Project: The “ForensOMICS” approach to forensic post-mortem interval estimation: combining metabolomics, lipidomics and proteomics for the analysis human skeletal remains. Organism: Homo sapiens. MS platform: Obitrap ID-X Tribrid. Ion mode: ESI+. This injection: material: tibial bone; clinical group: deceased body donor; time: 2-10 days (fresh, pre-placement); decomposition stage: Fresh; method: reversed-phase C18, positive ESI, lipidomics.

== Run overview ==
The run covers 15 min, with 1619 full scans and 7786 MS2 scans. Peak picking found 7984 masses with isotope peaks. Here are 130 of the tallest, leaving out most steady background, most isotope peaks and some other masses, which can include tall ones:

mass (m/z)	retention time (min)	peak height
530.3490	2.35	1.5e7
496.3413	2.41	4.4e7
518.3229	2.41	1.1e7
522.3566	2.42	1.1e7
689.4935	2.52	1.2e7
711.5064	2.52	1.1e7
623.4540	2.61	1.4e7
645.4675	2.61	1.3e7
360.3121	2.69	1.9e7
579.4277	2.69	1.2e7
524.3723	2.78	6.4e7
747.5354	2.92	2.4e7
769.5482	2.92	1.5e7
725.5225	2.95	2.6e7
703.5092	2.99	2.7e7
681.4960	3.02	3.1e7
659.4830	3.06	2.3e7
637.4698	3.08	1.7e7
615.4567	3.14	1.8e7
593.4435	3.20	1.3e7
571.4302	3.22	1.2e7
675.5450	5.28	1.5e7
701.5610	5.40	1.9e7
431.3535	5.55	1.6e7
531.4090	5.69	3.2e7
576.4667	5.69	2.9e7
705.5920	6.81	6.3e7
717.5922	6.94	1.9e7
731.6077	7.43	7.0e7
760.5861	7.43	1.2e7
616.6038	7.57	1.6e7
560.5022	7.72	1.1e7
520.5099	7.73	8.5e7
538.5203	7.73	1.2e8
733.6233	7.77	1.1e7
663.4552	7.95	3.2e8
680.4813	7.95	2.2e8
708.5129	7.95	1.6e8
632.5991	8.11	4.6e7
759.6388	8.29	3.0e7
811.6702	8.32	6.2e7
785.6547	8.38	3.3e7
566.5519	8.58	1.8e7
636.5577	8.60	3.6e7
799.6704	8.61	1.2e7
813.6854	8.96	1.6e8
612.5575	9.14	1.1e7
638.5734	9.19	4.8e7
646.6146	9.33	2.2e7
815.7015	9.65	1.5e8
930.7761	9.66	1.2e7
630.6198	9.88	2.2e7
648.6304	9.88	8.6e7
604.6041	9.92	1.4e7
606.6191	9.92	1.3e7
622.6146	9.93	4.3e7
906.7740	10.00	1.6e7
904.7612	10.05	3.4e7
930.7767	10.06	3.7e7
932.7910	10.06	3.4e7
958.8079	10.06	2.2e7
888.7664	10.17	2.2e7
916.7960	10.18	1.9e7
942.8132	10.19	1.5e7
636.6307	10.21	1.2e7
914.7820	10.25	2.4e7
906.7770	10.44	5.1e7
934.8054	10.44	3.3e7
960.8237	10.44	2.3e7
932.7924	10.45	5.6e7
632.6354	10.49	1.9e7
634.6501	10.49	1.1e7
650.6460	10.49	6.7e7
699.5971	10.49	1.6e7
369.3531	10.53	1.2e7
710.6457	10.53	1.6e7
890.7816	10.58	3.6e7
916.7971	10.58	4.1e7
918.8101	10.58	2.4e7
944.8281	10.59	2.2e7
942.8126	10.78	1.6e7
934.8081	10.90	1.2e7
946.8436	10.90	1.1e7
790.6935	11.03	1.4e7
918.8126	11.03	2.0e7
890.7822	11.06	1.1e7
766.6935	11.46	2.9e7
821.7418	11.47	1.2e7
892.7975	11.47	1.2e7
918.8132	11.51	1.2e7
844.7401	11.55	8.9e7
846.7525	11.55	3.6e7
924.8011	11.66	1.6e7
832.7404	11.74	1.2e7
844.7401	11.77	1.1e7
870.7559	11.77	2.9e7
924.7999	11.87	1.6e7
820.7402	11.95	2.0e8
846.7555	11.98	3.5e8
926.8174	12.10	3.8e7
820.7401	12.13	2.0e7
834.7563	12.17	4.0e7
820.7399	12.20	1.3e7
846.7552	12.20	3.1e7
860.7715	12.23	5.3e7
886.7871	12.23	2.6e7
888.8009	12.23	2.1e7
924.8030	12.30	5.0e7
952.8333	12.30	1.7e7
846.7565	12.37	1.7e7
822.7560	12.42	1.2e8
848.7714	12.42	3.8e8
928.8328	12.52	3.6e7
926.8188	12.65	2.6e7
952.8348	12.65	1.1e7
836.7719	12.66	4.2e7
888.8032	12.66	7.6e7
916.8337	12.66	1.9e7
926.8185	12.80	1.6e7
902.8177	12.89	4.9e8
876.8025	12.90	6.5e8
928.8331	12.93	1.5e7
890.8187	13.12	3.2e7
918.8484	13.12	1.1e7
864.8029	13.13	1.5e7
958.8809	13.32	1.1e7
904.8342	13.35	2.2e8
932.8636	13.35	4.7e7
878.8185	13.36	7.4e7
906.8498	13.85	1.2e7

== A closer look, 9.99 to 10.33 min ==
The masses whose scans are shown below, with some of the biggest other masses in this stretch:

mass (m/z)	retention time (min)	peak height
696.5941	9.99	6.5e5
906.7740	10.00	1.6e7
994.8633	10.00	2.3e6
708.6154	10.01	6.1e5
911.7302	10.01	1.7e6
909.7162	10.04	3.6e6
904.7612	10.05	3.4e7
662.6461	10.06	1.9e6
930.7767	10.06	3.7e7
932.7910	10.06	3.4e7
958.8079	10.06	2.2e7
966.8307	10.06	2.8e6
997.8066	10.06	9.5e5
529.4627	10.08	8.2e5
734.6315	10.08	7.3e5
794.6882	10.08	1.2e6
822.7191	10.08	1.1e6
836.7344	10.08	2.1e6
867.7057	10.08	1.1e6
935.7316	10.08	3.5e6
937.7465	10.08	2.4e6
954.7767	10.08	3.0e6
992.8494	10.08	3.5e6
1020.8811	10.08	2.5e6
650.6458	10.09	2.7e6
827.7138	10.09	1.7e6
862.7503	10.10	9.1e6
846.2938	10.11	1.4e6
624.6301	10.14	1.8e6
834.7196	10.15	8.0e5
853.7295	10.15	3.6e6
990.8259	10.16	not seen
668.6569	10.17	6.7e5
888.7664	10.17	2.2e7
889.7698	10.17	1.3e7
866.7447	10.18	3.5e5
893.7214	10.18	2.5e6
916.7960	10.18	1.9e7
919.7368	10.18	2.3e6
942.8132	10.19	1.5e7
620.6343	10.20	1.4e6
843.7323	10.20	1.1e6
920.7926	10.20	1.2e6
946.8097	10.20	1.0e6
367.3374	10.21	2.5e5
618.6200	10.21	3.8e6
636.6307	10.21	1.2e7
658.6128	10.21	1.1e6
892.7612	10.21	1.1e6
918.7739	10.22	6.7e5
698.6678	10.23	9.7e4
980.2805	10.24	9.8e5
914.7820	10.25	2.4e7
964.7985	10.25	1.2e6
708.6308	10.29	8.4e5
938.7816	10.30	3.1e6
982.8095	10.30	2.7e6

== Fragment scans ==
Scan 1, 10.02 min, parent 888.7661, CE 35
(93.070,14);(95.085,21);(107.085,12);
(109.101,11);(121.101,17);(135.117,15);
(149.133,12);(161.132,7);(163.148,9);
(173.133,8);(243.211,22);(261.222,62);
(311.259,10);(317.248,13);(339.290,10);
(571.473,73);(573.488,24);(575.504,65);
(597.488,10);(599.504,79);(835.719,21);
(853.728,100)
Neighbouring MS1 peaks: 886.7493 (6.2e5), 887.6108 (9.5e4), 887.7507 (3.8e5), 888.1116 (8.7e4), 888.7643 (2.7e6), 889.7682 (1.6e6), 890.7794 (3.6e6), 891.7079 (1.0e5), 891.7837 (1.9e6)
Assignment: C55H102NO7+; most likely C55H98O7 as [M+NH4]+. No structure assigned. Class: Glycerolipids.
Annotated peaks: 93.070: C7H9+ | 95.085: C7H11+ | 107.085: C8H11+ | 109.101: C8H13+ | 121.101: C9H13+ | 135.117: C10H15+ | 149.133: C11H17+ | 161.132: C12H17+ | 163.148: C12H19+ | 173.133: C13H17+ | 243.211: C18H27+ | 261.222: C18H29O+ | 311.259: C19H35O3+ | 317.248: C21H33O2+ | 339.290: C21H39O3+ | 571.473: C37H63O4+ | 573.488: C37H65O4+ | 575.504: C37H67O4+ | 599.504: C39H67O4+ | 835.719: C55H95O5+ | 853.728: C55H97O6+

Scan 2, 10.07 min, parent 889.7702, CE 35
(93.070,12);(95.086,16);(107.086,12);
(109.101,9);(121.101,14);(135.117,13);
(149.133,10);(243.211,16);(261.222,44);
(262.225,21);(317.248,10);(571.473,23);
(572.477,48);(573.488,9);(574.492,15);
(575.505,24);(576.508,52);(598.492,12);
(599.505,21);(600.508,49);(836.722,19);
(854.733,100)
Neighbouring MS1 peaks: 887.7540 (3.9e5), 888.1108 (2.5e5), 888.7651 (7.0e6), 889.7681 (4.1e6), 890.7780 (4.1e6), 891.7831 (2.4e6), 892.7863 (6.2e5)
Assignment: Tentative composition C55H102NO7+.

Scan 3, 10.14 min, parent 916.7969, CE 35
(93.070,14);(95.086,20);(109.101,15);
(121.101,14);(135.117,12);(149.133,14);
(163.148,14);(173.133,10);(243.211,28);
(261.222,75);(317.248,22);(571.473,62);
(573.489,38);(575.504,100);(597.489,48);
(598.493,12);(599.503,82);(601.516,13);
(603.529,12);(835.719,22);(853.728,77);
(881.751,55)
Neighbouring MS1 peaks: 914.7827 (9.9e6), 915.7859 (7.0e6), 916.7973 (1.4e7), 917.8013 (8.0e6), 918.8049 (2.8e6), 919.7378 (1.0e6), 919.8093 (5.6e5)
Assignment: C57H106NO7+; most likely C57H102O7 as [M+NH4]+. No structure assigned. Class: Glycerolipids.
Annotated peaks: 93.070: C7H9+ | 95.086: C7H11+ | 109.101: C8H13+ | 121.101: C9H13+ | 135.117: C10H15+ | 149.133: C11H17+ | 163.148: C12H19+ | 173.133: C13H17+ | 243.211: C18H27+ | 261.222: C18H29O+ | 317.248: C21H33O2+ | 571.473: C37H63O4+ | 573.489: C37H65O4+ | 575.504: C37H67O4+ | 599.503: C39H67O4+ | 835.719: C55H95O5+ | 853.728: C55H97O6+

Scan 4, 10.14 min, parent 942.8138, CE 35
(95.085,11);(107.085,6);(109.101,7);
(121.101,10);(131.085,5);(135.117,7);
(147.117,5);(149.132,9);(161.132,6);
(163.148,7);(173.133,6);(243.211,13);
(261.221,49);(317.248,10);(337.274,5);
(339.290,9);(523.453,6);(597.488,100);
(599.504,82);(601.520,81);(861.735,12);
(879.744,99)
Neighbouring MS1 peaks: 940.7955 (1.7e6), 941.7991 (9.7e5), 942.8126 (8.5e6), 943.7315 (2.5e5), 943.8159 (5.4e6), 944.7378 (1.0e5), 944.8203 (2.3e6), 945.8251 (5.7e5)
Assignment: C59H108NO7+; most likely C59H104O7 as [M+NH4]+. No structure assigned.
Annotated peaks: 95.085: C7H11+ | 107.085: C8H11+ | 109.101: C8H13+ | 121.101: C9H13+ | 131.085: C10H11+ | 135.117: C10H15+ | 147.117: C11H15+ | 149.132: C11H17+ | 161.132: C12H17+ | 163.148: C12H19+ | 173.133: C13H17+ | 243.211: C18H27+ | 261.221: C18H29O+ | 317.248: C21H33O2+ | 337.274: C21H37O3+ | 339.290: C21H39O3+ | 523.453: C36H59O2+ | 597.488: C39H65O4+ | 599.504: C39H67O4+ | 601.520: C39H69O4+ | 861.735: C57H97O5+ | 879.744: C57H99O6+

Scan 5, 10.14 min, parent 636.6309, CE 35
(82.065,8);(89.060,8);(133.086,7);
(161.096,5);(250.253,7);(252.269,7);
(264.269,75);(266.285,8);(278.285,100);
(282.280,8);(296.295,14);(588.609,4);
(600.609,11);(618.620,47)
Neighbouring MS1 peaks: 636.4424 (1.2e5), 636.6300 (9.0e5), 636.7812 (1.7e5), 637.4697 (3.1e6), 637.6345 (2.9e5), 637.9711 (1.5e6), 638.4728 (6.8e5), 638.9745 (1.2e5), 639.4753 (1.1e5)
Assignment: ceramide; Cer 41:1;O2; C41H81NO3; [M+H]+.
Annotated peaks: 82.065: C5H8N+ | 161.096: C11H13O+ | 250.253: C17H32N+ | 252.269: C17H34N+ | 264.269: C18H34N+ | 266.285: C18H36N+ | 278.285: C19H36N+ | 282.280: C18H36NO+ | 296.295: C19H38NO+ | 588.609: C40H78NO+ | 600.609: C41H78NO+ | 618.620: C41H80NO2+

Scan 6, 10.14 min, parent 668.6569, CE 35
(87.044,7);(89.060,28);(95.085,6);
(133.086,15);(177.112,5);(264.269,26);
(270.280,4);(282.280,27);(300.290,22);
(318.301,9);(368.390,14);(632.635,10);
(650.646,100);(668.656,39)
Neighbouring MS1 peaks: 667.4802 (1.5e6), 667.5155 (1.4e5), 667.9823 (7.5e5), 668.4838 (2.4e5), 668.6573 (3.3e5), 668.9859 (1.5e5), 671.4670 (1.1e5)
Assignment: Tentatively the lipid Cer 42:0;O3 (C42H85NO4, [M+H]+). The spectrum may be mixed.
Annotated peaks: 87.044: C4H7O2+ | 95.085: C7H11+ | 264.269: C18H34N+ | 270.280: C17H36NO+ | 282.280: C18H36NO+ | 300.290: C18H38NO2+ | 318.301: C18H40NO3+ | 368.390: C24H50NO+ | 632.635: C42H82NO2+ | 650.646: C42H84NO3+ | 668.656: C42H86NO4+ precursor

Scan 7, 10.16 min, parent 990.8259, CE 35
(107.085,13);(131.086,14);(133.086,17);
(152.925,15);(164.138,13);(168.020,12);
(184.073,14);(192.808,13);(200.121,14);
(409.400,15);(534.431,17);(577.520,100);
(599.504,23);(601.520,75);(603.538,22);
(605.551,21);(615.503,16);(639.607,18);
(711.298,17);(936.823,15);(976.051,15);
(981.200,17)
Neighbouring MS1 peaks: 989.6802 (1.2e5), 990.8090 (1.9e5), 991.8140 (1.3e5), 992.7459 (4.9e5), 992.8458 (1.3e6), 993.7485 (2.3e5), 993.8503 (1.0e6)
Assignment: Low-mass fragments fit 131.086 C10H11+, 107.085 C8H11+. No formula scored well. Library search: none.

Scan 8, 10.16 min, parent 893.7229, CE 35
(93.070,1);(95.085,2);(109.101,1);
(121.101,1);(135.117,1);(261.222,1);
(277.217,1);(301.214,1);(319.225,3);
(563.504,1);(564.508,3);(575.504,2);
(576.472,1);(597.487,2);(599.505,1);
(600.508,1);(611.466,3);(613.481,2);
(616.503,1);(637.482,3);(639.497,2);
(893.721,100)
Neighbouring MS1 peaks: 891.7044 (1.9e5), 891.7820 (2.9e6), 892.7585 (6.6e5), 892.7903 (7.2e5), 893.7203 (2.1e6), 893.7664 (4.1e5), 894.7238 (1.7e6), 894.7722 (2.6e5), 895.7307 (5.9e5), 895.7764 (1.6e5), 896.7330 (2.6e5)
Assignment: Comes out with scan 1, and the two masses fit one molecule, C55H98O7, as [M+NH4]+ there and [M+Na]+ here. So this ion is probably C55H98NaO7+.
Annotated peaks: 93.070: C7H9+ | 95.085: C7H11+ | 109.101: C8H13+ | 121.101: C9H13+ | 135.117: C10H15+ | 261.222: C18H29O+ | 277.217: C18H29O2+ | 301.214: C18H30NaO2+ | 319.225: C18H32NaO3+ | 563.504: C36H67O4+ | 575.504: C37H67O4+ | 599.505: C39H67O4+ | 637.482: C39H66NaO5+ | 893.721: C55H98NaO7+ precursor

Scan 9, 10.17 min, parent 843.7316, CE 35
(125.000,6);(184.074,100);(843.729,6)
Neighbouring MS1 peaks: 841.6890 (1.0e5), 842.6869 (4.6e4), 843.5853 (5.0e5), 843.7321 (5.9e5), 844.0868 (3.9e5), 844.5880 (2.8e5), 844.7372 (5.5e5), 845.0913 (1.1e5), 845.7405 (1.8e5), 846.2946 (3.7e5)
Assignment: [M+H]+ of SM 44:1;O2, C49H99N2O6P.
Annotated peaks: 125.000: C2H6O4P+ | 184.074: C5H15NO4P+ | 843.729: C49H100N2O6P+ precursor

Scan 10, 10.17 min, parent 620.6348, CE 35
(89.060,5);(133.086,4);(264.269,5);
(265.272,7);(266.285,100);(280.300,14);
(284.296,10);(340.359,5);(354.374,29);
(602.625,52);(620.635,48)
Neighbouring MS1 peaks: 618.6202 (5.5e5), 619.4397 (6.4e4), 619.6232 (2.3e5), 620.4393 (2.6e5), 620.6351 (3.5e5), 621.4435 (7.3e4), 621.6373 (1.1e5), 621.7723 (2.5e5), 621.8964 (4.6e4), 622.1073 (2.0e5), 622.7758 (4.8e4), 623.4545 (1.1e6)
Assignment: The ion is C41H82NO2+. Class: Sphingolipids.
Annotated peaks: 264.269: C18H34N+ | 266.285: C18H36N+ | 280.300: C19H38N+ | 284.296: C18H38NO+ | 340.359: C22H46NO+ | 354.374: C23H48NO+ | 602.625: C41H80NO+ | 620.635: C41H82NO2+ precursor

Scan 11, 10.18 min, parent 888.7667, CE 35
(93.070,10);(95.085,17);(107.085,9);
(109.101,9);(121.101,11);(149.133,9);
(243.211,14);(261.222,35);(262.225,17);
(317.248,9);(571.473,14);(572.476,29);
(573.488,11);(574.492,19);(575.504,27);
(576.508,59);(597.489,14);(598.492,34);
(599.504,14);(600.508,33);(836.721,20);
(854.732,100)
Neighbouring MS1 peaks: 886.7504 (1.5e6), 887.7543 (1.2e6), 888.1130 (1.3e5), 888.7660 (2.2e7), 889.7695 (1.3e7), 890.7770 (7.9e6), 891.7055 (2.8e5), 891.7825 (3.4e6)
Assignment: The ion is C55H102NO7+.

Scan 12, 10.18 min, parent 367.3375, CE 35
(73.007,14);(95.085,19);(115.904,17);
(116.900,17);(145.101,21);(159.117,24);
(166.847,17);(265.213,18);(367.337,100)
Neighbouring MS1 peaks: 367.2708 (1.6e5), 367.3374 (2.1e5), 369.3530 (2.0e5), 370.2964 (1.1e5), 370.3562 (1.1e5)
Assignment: Tentative composition C27H43+. A better scan would help confirm this.
Annotated peaks: 95.085: C7H11+ | 145.101: C11H13+ | 159.117: C12H15+ | 367.337: C27H43+ precursor
Possible structures for C27H44O [M+H-H2O]+ (probability): Previtamin D3, CC1=C(C=CC2=CCCC3(C)C2CCC3C(C)CCCC(C)C)CC(O)CC1 20% | other 80%

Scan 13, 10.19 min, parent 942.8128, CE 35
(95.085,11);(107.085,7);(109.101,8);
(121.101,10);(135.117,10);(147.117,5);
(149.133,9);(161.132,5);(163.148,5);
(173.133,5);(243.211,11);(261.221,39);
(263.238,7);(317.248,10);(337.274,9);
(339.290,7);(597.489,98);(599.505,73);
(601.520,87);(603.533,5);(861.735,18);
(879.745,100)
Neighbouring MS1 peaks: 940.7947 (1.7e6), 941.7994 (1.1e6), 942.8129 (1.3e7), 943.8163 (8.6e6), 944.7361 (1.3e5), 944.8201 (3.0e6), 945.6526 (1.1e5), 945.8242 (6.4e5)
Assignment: C59H108NO7+; most likely C59H104O7 as [M+NH4]+. No structure assigned.
Annotated peaks: 95.085: C7H11+ | 107.085: C8H11+ | 109.101: C8H13+ | 121.101: C9H13+ | 135.117: C10H15+ | 147.117: C11H15+ | 149.133: C11H17+ | 161.132: C12H17+ | 163.148: C12H19+ | 173.133: C13H17+ | 243.211: C18H27+ | 261.221: C18H29O+ | 263.238: C18H31O+ | 317.248: C21H33O2+ | 337.274: C21H37O3+ | 339.290: C21H39O3+ | 597.489: C39H65O4+ | 599.505: C39H67O4+ | 601.520: C39H69O4+ | 603.533: C39H71O4+ | 861.735: C57H97O5+ | 879.745: C57H99O6+

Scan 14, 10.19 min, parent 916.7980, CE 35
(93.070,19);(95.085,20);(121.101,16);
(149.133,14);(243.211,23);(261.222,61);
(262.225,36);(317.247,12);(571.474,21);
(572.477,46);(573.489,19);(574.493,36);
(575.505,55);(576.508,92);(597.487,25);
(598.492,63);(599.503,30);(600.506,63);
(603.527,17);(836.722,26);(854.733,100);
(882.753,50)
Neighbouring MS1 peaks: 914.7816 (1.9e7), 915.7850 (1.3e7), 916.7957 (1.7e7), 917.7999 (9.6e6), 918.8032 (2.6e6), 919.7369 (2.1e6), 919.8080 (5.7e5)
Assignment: Tentative composition C57H106NO7+. A better scan would help confirm this.
Annotated peaks: 93.070: C7H9+ | 95.085: C7H11+ | 121.101: C9H13+ | 149.133: C11H17+ | 243.211: C18H27+ | 261.222: C18H29O+ | 317.247: C21H33O2+ | 571.474: C37H63O4+ | 573.489: C37H65O4+ | 575.505: C37H67O4+ | 599.503: C39H67O4+ | 854.733: C55H98O6+• | 882.753: C56H100NO6+

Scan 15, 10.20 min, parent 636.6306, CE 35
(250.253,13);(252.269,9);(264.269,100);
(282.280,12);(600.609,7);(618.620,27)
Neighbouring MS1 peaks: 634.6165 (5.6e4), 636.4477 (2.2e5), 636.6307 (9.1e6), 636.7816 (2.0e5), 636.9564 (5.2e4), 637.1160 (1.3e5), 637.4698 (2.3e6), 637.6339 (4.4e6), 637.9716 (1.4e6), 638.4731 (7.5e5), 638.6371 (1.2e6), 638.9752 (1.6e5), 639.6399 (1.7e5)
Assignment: Fragments are those of a ceramide. Mass fits Cer 18:1;O2/23:0, C41H81NO3, as [M+H]+. Double-bond positions are not determined.
Annotated peaks: 250.253: C17H32N+ | 252.269: C17H34N+ | 264.269: C18H34N+ | 282.280: C18H36NO+ | 600.609: C41H78NO+ | 618.620: C41H80NO2+

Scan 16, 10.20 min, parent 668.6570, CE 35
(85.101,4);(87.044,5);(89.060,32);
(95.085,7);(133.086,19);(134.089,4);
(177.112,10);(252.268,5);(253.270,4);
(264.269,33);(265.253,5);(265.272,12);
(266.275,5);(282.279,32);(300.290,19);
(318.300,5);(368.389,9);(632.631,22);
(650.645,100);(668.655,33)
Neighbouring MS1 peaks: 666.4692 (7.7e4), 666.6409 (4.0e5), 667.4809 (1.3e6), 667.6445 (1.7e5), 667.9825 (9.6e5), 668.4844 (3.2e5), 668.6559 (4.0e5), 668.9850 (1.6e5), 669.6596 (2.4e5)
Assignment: Tentatively the lipid Cer 42:0;O3 (C42H85NO4, [M+H]+). The spectrum may be mixed.
Annotated peaks: 85.101: C6H13+ | 87.044: C4H7O2+ | 95.085: C7H11+ | 252.268: C17H34N+ | 264.269: C18H34N+ | 265.253: C18H33O+ | 282.279: C18H36NO+ | 300.290: C18H38NO2+ | 318.300: C18H40NO3+ | 368.389: C24H50NO+ | 650.645: C42H84NO3+ | 668.655: C42H86NO4+ precursor

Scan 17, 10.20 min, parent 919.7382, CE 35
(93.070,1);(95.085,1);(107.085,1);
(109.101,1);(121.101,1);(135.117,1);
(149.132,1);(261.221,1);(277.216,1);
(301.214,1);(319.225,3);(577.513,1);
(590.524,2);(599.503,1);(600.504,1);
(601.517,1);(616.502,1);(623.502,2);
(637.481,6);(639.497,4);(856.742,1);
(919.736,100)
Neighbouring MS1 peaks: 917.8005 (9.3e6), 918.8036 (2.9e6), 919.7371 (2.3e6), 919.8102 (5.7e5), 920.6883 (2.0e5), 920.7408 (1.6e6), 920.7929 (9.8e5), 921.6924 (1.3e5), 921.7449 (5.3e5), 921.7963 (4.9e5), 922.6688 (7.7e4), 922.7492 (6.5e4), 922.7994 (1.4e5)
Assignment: Tentative composition C57H100NaO7+.
Annotated peaks: 93.070: C7H9+ | 95.085: C7H11+ | 107.085: C8H11+ | 109.101: C8H13+ | 121.101: C9H13+ | 135.117: C10H15+ | 149.132: C11H17+ | 261.221: C18H29O+ | 277.216: C18H29O2+ | 301.214: C18H30NaO2+ | 319.225: C18H32NaO3+ | 601.517: C37H70NaO4+ | 919.736: C57H100NaO7+ precursor

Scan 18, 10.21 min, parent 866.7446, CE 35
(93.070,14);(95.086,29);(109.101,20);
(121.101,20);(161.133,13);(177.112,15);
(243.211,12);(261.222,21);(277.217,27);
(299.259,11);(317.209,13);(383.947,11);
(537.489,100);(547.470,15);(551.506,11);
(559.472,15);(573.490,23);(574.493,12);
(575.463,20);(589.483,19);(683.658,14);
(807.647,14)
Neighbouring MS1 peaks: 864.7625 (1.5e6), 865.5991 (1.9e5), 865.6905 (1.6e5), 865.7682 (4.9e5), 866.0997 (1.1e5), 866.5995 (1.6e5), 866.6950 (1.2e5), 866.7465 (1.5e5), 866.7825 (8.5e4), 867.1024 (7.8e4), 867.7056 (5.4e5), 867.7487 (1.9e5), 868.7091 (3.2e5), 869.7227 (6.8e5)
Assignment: Low-mass fragments fit 161.133 C12H17+, 121.101 C9H13+, 109.101 C8H13+, 95.086 C7H11+, 93.070 C7H9+. No formula scored well. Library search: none. The spectrum may be mixed.

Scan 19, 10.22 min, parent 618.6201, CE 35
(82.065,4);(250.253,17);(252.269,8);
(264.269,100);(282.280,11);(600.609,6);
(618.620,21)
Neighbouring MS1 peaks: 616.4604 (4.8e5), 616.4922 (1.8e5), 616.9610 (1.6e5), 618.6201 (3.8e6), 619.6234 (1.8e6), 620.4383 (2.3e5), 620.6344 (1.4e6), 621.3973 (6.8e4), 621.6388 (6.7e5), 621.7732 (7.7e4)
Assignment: Elutes with scan 5, and the two masses fit one molecule, C41H81NO3, as [M+H]+ there and [M+H-H2O]+ here. The ion is then C41H80NO2+.
Annotated peaks: 82.065: C5H8N+ | 250.253: C17H32N+ | 252.269: C17H34N+ | 264.269: C18H34N+ | 282.280: C18H36NO+ | 600.609: C41H78NO+ | 618.620: C41H80NO2+ precursor

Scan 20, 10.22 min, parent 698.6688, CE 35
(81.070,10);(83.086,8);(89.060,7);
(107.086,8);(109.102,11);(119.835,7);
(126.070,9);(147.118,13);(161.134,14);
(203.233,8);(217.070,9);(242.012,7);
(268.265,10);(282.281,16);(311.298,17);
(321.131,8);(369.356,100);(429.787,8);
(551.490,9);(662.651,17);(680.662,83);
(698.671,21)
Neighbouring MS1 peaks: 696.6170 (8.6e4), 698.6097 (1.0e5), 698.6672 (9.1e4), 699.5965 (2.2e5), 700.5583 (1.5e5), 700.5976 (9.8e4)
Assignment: Tentative composition C43H88NO5+. A better scan would help confirm this. The spectrum may be mixed.

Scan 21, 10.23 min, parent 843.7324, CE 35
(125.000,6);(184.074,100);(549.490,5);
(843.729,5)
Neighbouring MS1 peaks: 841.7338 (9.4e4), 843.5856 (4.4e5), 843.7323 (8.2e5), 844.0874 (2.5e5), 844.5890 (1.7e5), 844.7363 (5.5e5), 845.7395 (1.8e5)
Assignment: sphingomyelin; SM 44:1;O2; C49H99N2O6P; [M+H]+.
Annotated peaks: 125.000: C2H6O4P+ | 184.074: C5H15NO4P+ | 843.729: C49H100N2O6P+ precursor

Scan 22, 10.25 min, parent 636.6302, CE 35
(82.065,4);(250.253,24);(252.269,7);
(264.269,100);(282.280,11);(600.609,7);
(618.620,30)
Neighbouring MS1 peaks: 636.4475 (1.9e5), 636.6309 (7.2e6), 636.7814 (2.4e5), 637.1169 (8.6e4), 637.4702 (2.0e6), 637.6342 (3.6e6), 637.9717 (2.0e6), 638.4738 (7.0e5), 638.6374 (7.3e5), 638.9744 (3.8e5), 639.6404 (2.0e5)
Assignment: Cer 18:1;O2/23:0, C41H81NO3, [M+H]+; ceramide by its class-specific fragments.
Annotated peaks: 82.065: C5H8N+ | 250.253: C17H32N+ | 252.269: C17H34N+ | 264.269: C18H34N+ | 282.280: C18H36NO+ | 600.609: C41H78NO+ | 618.620: C41H80NO2+

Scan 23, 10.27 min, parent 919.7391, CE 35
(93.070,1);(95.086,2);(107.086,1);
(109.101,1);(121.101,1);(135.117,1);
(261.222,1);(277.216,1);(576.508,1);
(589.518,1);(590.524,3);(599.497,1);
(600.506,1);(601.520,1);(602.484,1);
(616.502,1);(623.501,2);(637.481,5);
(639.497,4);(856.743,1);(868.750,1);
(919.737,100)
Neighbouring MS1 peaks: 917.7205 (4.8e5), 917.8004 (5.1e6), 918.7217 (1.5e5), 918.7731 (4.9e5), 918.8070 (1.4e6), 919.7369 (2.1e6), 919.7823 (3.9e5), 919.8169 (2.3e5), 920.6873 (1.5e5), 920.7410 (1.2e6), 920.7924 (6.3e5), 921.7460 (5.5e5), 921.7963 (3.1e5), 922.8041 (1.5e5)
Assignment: Tentative composition C57H100NaO7+.
Annotated peaks: 93.070: C7H9+ | 95.086: C7H11+ | 107.086: C8H11+ | 109.101: C8H13+ | 121.101: C9H13+ | 135.117: C10H15+ | 261.222: C18H29O+ | 277.216: C18H29O2+ | 601.520: C39H69O4+ | 868.750: C56H100O6+• | 919.737: C57H100NaO7+ precursor

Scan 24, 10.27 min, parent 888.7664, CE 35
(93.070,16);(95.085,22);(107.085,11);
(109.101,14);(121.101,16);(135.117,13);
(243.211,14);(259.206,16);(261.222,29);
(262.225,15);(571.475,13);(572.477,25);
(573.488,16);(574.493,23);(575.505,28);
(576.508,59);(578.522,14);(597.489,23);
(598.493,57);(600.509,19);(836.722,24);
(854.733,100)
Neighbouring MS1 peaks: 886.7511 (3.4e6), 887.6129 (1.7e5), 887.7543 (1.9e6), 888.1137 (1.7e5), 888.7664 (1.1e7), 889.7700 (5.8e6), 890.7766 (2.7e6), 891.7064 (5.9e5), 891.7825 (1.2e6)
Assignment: Tentative composition C55H102NO7+.
Annotated peaks: 93.070: C7H9+ | 95.085: C7H11+ | 107.085: C8H11+ | 109.101: C8H13+ | 121.101: C9H13+ | 135.117: C10H15+ | 243.211: C18H27+ | 259.206: C18H27O+ | 261.222: C18H29O+ | 573.488: C37H65O4+ | 575.505: C37H67O4+ | 854.733: C55H98O6+•

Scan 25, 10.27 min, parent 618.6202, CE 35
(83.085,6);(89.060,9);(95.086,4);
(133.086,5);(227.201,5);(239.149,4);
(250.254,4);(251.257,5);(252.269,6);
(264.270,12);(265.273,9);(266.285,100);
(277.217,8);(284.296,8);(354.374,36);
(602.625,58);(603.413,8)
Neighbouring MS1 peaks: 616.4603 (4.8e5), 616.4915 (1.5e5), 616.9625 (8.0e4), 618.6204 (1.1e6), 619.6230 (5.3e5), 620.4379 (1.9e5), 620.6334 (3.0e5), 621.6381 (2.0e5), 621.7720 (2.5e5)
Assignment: Elutes with scan 5, and together they fit one molecule, C41H81NO3, as [M+H]+ there and [M+H-H2O]+ here. That would make the ion C41H80NO2+.
Annotated peaks: 83.085: C6H11+ | 95.086: C7H11+ | 227.201: C14H27O2+ | 250.254: C17H32N+ | 252.269: C17H34N+ | 264.270: C18H34N+ | 266.285: C18H36N+ | 277.217: C18H29O2+ | 354.374: C23H48NO+

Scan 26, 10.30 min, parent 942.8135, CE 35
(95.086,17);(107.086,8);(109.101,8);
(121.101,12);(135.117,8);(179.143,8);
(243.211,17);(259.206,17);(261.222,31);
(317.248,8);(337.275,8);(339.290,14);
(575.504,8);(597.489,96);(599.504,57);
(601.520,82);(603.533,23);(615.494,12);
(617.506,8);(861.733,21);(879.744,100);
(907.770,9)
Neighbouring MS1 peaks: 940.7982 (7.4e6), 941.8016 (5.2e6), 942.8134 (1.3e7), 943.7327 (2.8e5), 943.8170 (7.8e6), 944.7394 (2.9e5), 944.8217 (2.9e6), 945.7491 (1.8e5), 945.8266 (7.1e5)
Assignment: C59H108NO7+; most likely C59H104O7 as [M+NH4]+. No structure assigned.
Annotated peaks: 95.086: C7H11+ | 107.086: C8H11+ | 109.101: C8H13+ | 121.101: C9H13+ | 135.117: C10H15+ | 179.143: C12H19O+ | 243.211: C18H27+ | 259.206: C18H27O+ | 261.222: C18H29O+ | 317.248: C21H33O2+ | 337.275: C21H37O3+ | 339.290: C21H39O3+ | 575.504: C37H67O4+ | 597.489: C39H65O4+ | 599.504: C39H67O4+ | 601.520: C39H69O4+ | 603.533: C39H71O4+ | 861.733: C57H97O5+ | 879.744: C57H99O6+

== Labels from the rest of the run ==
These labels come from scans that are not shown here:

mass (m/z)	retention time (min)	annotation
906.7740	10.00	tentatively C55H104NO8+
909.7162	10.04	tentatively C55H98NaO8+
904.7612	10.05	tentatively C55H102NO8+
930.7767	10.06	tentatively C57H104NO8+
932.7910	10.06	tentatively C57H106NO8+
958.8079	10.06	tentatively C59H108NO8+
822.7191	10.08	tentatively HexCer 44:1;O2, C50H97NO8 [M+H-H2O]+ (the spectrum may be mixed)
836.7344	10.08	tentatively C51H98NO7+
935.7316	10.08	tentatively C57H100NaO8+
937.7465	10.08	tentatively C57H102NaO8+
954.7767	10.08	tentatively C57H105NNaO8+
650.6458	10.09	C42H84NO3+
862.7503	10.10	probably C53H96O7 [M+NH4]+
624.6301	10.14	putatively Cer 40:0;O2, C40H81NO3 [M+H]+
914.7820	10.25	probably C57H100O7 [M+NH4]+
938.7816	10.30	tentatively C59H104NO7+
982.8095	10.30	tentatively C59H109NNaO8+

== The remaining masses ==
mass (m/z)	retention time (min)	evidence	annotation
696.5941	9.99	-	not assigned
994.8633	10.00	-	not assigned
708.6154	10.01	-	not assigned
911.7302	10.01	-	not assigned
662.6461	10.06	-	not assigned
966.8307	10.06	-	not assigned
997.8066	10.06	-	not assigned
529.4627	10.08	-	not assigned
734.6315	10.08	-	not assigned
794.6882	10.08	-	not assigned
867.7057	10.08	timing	probably [M+Na]+ of the molecule that gives 862.7503 (C53H96O7)
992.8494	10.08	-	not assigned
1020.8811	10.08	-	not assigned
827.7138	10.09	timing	probably [M+H-H2O]+ of the molecule that gives 862.7503 (C53H96O7)
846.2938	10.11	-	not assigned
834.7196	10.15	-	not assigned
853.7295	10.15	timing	probably [M+H-H2O]+ of the molecule that gives 888.7664 (C55H98O7)
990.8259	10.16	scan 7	not assigned
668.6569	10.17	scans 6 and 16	tentatively Cer 42:0;O3, C42H85NO4 [M+H]+ (the spectrum may be mixed)
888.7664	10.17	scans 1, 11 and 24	probably C55H98O7 [M+NH4]+
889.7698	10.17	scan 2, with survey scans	probably an isotope peak of 888.7664
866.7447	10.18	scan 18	not assigned
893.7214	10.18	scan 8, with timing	probably [M+Na]+ of the molecule that gives 888.7664 (C55H98O7)
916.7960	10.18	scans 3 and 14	probably C57H102O7 [M+NH4]+
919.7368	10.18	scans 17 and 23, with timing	probably [M+Na]+ of the molecule that gives 914.7820 (C57H100O7)
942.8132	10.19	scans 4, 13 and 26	probably C59H104O7 [M+NH4]+
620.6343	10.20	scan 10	C41H82NO2+
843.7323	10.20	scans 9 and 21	SM 44:1;O2, C49H99N2O6P [M+H]+
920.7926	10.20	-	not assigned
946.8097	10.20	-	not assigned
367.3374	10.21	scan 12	tentatively C27H43+
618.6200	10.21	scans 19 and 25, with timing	probably [M+H-H2O]+ of the molecule that gives 636.6307 (Cer 41:1;O2)
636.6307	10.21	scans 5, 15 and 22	Cer 41:1;O2, C41H81NO3 [M+H]+
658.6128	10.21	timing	probably [M+Na]+ of the molecule that gives 636.6307 (Cer 41:1;O2)
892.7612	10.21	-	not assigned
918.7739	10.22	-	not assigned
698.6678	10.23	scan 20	tentatively C43H88NO5+ (the spectrum may be mixed)
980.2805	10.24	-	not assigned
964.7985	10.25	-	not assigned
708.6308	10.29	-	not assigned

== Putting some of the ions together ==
- At 10.10 min, 3 masses probably come from one molecule, C53H96O7: 862.7503 [M+NH4]+, 867.7057 [M+Na]+ and 827.7138 [M+H-H2O]+.
- At 10.17 min, 3 masses probably come from one molecule, C55H98O7: 888.7664 [M+NH4]+, 893.7214 [M+Na]+ and 853.7295 [M+H-H2O]+.
- At 10.21 min, 3 masses probably come from one molecule, Cer 41:1;O2 (C41H81NO3): 636.6307 [M+H]+, 658.6128 [M+Na]+ and 618.6200 [M+H-H2O]+.
- At 10.25 min, 2 masses probably come from one molecule, C57H100O7: 914.7820 [M+NH4]+ and 919.7368 [M+Na]+.